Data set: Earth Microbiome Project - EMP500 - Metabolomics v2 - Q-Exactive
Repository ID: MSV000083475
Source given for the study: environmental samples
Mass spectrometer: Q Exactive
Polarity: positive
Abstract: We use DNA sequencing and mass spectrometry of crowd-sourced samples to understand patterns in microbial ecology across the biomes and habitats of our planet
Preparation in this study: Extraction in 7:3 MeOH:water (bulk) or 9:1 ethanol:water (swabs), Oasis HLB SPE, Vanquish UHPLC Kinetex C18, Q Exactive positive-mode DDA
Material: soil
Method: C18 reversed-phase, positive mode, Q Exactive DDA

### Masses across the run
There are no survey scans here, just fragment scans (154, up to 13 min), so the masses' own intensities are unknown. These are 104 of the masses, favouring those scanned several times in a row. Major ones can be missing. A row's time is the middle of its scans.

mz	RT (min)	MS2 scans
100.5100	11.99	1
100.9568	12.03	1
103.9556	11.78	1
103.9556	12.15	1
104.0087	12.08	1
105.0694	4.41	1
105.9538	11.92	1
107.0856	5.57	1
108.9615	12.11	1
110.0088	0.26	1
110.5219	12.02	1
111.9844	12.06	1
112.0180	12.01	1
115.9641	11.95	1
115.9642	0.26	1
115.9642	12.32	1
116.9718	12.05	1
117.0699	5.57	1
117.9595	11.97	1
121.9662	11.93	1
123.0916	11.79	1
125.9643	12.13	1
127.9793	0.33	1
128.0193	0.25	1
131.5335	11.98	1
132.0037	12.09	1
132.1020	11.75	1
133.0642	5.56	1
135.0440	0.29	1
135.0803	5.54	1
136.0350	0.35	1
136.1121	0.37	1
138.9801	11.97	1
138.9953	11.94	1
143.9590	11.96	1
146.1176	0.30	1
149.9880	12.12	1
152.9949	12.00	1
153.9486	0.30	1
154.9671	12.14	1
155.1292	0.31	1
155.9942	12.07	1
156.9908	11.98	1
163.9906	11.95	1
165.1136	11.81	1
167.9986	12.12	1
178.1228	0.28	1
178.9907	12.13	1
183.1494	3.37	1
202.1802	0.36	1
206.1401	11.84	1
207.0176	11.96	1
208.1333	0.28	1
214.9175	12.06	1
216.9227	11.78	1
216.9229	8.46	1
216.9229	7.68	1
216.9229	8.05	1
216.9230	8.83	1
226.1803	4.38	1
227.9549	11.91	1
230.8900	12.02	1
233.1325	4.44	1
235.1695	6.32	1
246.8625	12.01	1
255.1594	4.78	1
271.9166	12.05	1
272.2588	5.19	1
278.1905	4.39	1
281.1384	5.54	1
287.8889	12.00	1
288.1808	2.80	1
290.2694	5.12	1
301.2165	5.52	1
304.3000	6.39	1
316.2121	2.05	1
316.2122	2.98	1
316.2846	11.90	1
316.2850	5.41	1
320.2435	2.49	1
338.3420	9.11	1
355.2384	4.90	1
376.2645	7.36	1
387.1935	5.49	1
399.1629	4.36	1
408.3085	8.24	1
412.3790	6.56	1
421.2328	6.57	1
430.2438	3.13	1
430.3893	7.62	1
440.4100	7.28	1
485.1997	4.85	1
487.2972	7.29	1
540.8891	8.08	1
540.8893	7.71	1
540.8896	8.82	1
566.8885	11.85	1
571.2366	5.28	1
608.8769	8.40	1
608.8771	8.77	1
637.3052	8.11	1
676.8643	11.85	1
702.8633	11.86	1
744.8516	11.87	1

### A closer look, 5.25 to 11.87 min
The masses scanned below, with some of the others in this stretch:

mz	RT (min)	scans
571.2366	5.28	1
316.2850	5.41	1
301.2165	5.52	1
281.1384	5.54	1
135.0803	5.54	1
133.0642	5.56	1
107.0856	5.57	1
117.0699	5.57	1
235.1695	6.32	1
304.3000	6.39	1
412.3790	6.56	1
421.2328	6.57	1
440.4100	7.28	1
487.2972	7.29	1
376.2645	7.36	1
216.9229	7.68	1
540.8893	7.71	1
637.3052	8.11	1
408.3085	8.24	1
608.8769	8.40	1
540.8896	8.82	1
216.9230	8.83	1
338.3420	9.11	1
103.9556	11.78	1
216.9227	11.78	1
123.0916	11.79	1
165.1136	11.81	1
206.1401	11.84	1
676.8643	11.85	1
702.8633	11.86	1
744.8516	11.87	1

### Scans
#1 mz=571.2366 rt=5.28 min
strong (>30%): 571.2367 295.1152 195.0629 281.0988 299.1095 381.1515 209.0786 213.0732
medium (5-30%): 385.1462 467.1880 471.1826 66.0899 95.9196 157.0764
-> Ion C25H40NaO13+, likely [M+Na]+ of C25H40O13; structure open.
Annotated peaks:
571.2367: C25H40NaO13+ (precursor)
471.1826: C20H32NaO11+ (C5H8O2 lost)
467.1880: C21H32NaO10+ (C4H8O3 lost)
385.1462: C16H26NaO9+ (C9H14O4 lost)
381.1515: C17H26NaO8+ (C8H14O5 lost)
299.1095: C12H20NaO7+
295.1152: C13H20NaO6+
281.0988: C12H18NaO6+
213.0732: C8H14NaO5+
209.0786: C9H14NaO4+
195.0629: C8H12NaO4+
Possible structures for C25H40O13 [M+Na]+ (probability):
COC(=O)CC(C)OC(=O)CC(C)OC(=O)CC(C)OC(=O)CC(C)OC(=O)CC(C)OC(=O)CC(C)O (in silico): 0.18
CCC(O)C(=O)OC(CC)C(=O)OC(CC)C(=O)OC(CC)C(=O)OC(CC)C(=O)OC(CC)C(=O)OC: 0.04
none of these: 0.78

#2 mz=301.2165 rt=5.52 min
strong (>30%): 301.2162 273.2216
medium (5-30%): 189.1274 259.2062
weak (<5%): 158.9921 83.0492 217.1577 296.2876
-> Composition C20H29O2+; not identified further.
Annotated peaks:
301.2162: C20H29O2+ (precursor)
273.2216: C19H29O+ (CO lost)
259.2062: C18H27O+ (C2H2O lost)
217.1577: C15H21O+ (C5H8O lost)
189.1274: C13H17O+ (C7H12O lost)
83.0492: C5H7O+
Possible structures for C20H28O2 [M+H]+ (probability):
CC12CCC(C(=C3C(=O)C4(C)CCC3C4(C)C)C1=O)C2(C)C: 0.09
O=CCc1cc(CCCC2CC2)cc(CCCC2CC2)c1O: 0.04
1-(6-methyl-2-pentyl-8-propan-2-yl-4H-chromen-3-yl)ethanone, CCCCCC1=C(C(C)=O)Cc2cc(C)cc(C(C)C)c2O1: 0.03
none of these: 0.84

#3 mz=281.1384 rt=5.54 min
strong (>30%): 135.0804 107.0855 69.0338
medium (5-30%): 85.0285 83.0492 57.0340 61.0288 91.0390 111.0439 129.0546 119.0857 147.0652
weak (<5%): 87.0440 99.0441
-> Composition C15H21O5+; not identified further.
Annotated peaks:
147.0652: C6H11O4+ (C9H10O lost)
135.0804: C9H11O+ (C6H10O4 lost)
129.0546: C6H9O3+ (C9H12O2 lost)
119.0857: C9H11+ (C6H10O5 lost)
111.0439: C6H7O2+ (C9H14O3 lost)
107.0855: C8H11+ (C7H10O5 lost)
99.0441: C5H7O2+ (C10H14O3 lost)
91.0390: C3H7O3+ (C12H14O2 lost)
87.0440: C4H7O2+ (C11H14O3 lost)
85.0285: C4H5O2+ (C11H16O3 lost)
83.0492: C5H7O+ (C10H14O4 lost)
69.0338: C4H5O+
61.0288: C2H5O2+
57.0340: C3H5O+
Possible structures for C15H22O6 [M+H-H2O]+ (probability):
Cc1ccc(C2OC(CO)C(O)C(C(O)CO)O2)cc1C: 0.27
Cc1ccc(C2OCC(O)C(C(O)C(O)CO)O2)cc1C: 0.09
Cc1ccc(C2OCC(O)C(C(O)C(O)CO)O2)c(C)c1: 0.07
none of these: 0.57

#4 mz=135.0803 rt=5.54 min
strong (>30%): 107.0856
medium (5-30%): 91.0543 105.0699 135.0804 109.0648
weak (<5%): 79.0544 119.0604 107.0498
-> Composition C9H11O+; not identified further. Class: Benzene and substituted derivatives.
Annotated peaks:
135.0804: C9H11O+ (precursor)
109.0648: C7H9O+ (C2H2 lost)
107.0856: C8H11+ (CO lost)
105.0699: C8H9+ (CH2O lost)
91.0543: C7H7+ (C2H4O lost)
79.0544: C6H7+ (C3H4O lost)

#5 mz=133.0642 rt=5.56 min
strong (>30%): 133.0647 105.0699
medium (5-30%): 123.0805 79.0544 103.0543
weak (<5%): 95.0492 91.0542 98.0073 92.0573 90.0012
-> Composition C9H9O+; not identified further.
Annotated peaks:
133.0647: C9H9O+ (precursor)
105.0699: C8H9+ (CO lost)
103.0543: C8H7+ (CH2O lost)
95.0492: C6H7O+ (C3H2 lost)
79.0544: C6H7+ (C3H2O lost)

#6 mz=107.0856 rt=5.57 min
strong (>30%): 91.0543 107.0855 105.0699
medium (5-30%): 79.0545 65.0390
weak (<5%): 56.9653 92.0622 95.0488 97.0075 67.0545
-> Composition C8H11+; not identified further.
Annotated peaks:
107.0855: C8H11+ (precursor)
91.0543: C7H7+ (CH4 lost)
79.0545: C6H7+ (C2H4 lost)
65.0390: C5H5+ (C3H6 lost)

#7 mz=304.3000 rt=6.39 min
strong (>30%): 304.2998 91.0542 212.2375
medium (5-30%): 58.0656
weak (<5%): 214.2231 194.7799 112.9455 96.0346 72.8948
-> [M]+ of C21H38N: Benzododecinium, CCCCCCCCCCCC[N+](C)(C)Cc1ccccc1, or an isomer much like it. Class: Benzene and substituted derivatives.
Annotated peaks:
304.2998: C21H38N+ (precursor)
212.2375: C14H30N+ (C7H8 lost)
91.0542: C7H7+
58.0656: C3H8N+

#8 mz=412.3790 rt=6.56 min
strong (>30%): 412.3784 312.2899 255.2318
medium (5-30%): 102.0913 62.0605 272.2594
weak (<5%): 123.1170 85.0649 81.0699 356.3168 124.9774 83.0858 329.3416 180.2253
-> Ion C25H50NO3+, likely [M+H]+ of C25H49NO3; structure open.
Annotated peaks:
412.3784: C25H50NO3+ (precursor)
312.2899: C19H38NO2+ (C6H12O lost)
272.2594: C16H34NO2+ (C9H16O lost)
255.2318: C16H31O2+ (C9H19NO lost)
123.1170: C9H15+
102.0913: C5H12NO+
85.0649: C5H9O+
62.0605: C2H8NO+
Possible structures for C25H49NO3 [M+H]+ (probability):
CCCCCCCCCCCCCC(=O)OCCN1C(C)(C)CC(O)CC1(C)C (in silico): 0.18
none of these: 0.82

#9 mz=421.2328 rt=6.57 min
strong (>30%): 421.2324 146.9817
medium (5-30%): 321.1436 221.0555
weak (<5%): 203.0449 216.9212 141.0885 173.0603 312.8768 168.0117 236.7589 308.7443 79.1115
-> Ion C18H39NaO7P+, likely [M+Na]+ of C18H39O7P; structure open.
Annotated peaks:
421.2324: C18H39NaO7P+ (precursor)
321.1436: C12H27NaO6P+ (C6H12O lost)
221.0555: C6H15NaO5P+
203.0449: C6H13NaO4P+
146.9817: C2H5NaO4P+
141.0885: C6H14NaO2+
Possible structures for C18H39O7P [M+Na]+ (probability):
Tri(butoxyethyl)phosphate, CCCCOCCOP(=O)(OCCOCCCC)OCCOCCCC: 0.17
none of these: 0.83

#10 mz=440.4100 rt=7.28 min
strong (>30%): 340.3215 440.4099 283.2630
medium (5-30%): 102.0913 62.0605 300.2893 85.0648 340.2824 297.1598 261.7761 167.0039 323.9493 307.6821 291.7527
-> Ion C27H54NO3+, likely [M+H]+ of C27H53NO3; structure open. Class: Fatty Acyls.
Annotated peaks:
440.4099: C27H54NO3+ (precursor)
340.3215: C21H42NO2+ (C6H12O lost)
300.2893: C18H38NO2+ (C9H16O lost)
283.2630: C18H35O2+ (C9H19NO lost)
102.0913: C5H12NO+
85.0648: C5H9O+
62.0605: C2H8NO+
Possible structures for C27H53NO3 [M+H]+ (probability):
CCCCCCCCCCCCCCCC(=O)OCCN1C(C)(C)CC(O)CC1(C)C (in silico): 0.20
none of these: 0.80

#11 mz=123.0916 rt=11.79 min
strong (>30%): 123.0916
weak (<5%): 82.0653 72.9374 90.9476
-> Composition C7H11N2+; not identified further.
Annotated peaks:
123.0916: C7H11N2+ (precursor)
82.0653: C5H8N+ (C2H3N lost)

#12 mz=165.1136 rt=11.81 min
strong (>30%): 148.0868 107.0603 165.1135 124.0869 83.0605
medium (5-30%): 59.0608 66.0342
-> Composition C8H13N4+; not identified further.
Annotated peaks:
165.1135: C8H13N4+ (precursor)
148.0868: C8H10N3+ (NH3 lost)
124.0869: C6H10N3+ (C2H3N lost)
107.0603: C6H7N2+ (C2H6N2 lost)
83.0605: C4H7N2+ (C4H6N2 lost)
66.0342: C4H4N+ (C4H9N3 lost)
59.0608: C2H7N2+ (C6H6N2 lost)

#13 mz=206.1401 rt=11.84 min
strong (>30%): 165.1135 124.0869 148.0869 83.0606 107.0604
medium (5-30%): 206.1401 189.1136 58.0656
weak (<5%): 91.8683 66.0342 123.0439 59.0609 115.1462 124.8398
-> Composition C10H16N5+; not identified further.
Annotated peaks:
206.1401: C10H16N5+ (precursor)
189.1136: C10H13N4+ (NH3 lost)
165.1135: C8H13N4+ (C2H3N lost)
148.0869: C8H10N3+ (C2H6N2 lost)
124.0869: C6H10N3+ (C4H6N2 lost)
107.0604: C6H7N2+ (C4H9N3 lost)
83.0606: C4H7N2+ (C6H9N3 lost)
58.0656: C3H8N+ (C7H8N4 lost)

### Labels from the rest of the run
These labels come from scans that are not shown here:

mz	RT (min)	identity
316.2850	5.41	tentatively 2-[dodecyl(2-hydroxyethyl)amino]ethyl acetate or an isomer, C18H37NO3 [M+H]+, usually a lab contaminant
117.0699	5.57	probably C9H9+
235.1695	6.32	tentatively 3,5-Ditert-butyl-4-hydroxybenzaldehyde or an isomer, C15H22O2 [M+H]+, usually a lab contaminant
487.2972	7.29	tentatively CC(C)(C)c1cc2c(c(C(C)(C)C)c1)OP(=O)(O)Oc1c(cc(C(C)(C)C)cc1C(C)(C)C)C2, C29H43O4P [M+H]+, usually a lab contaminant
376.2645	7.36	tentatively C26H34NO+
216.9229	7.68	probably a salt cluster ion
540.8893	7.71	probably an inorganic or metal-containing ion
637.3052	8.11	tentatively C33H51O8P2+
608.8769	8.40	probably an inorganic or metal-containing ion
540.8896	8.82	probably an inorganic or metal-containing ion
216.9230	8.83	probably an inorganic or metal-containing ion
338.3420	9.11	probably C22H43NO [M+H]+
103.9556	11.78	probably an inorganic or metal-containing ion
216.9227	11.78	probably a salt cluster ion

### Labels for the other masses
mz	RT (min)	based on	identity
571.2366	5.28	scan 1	probably C25H40O13 [M+Na]+
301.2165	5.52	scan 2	C20H29O2+
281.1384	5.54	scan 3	C15H21O5+
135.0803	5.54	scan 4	C9H11O+
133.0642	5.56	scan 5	C9H9O+
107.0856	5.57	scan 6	C8H11+
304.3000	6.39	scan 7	Benzododecinium or an isomer, C21H38N [M]+, usually a lab contaminant
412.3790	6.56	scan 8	probably C25H49NO3 [M+H]+
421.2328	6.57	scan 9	probably C18H39O7P [M+Na]+
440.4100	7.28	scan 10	probably C27H53NO3 [M+H]+
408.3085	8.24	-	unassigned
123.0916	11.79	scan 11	C7H11N2+
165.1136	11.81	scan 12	C8H13N4+
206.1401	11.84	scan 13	C10H16N5+
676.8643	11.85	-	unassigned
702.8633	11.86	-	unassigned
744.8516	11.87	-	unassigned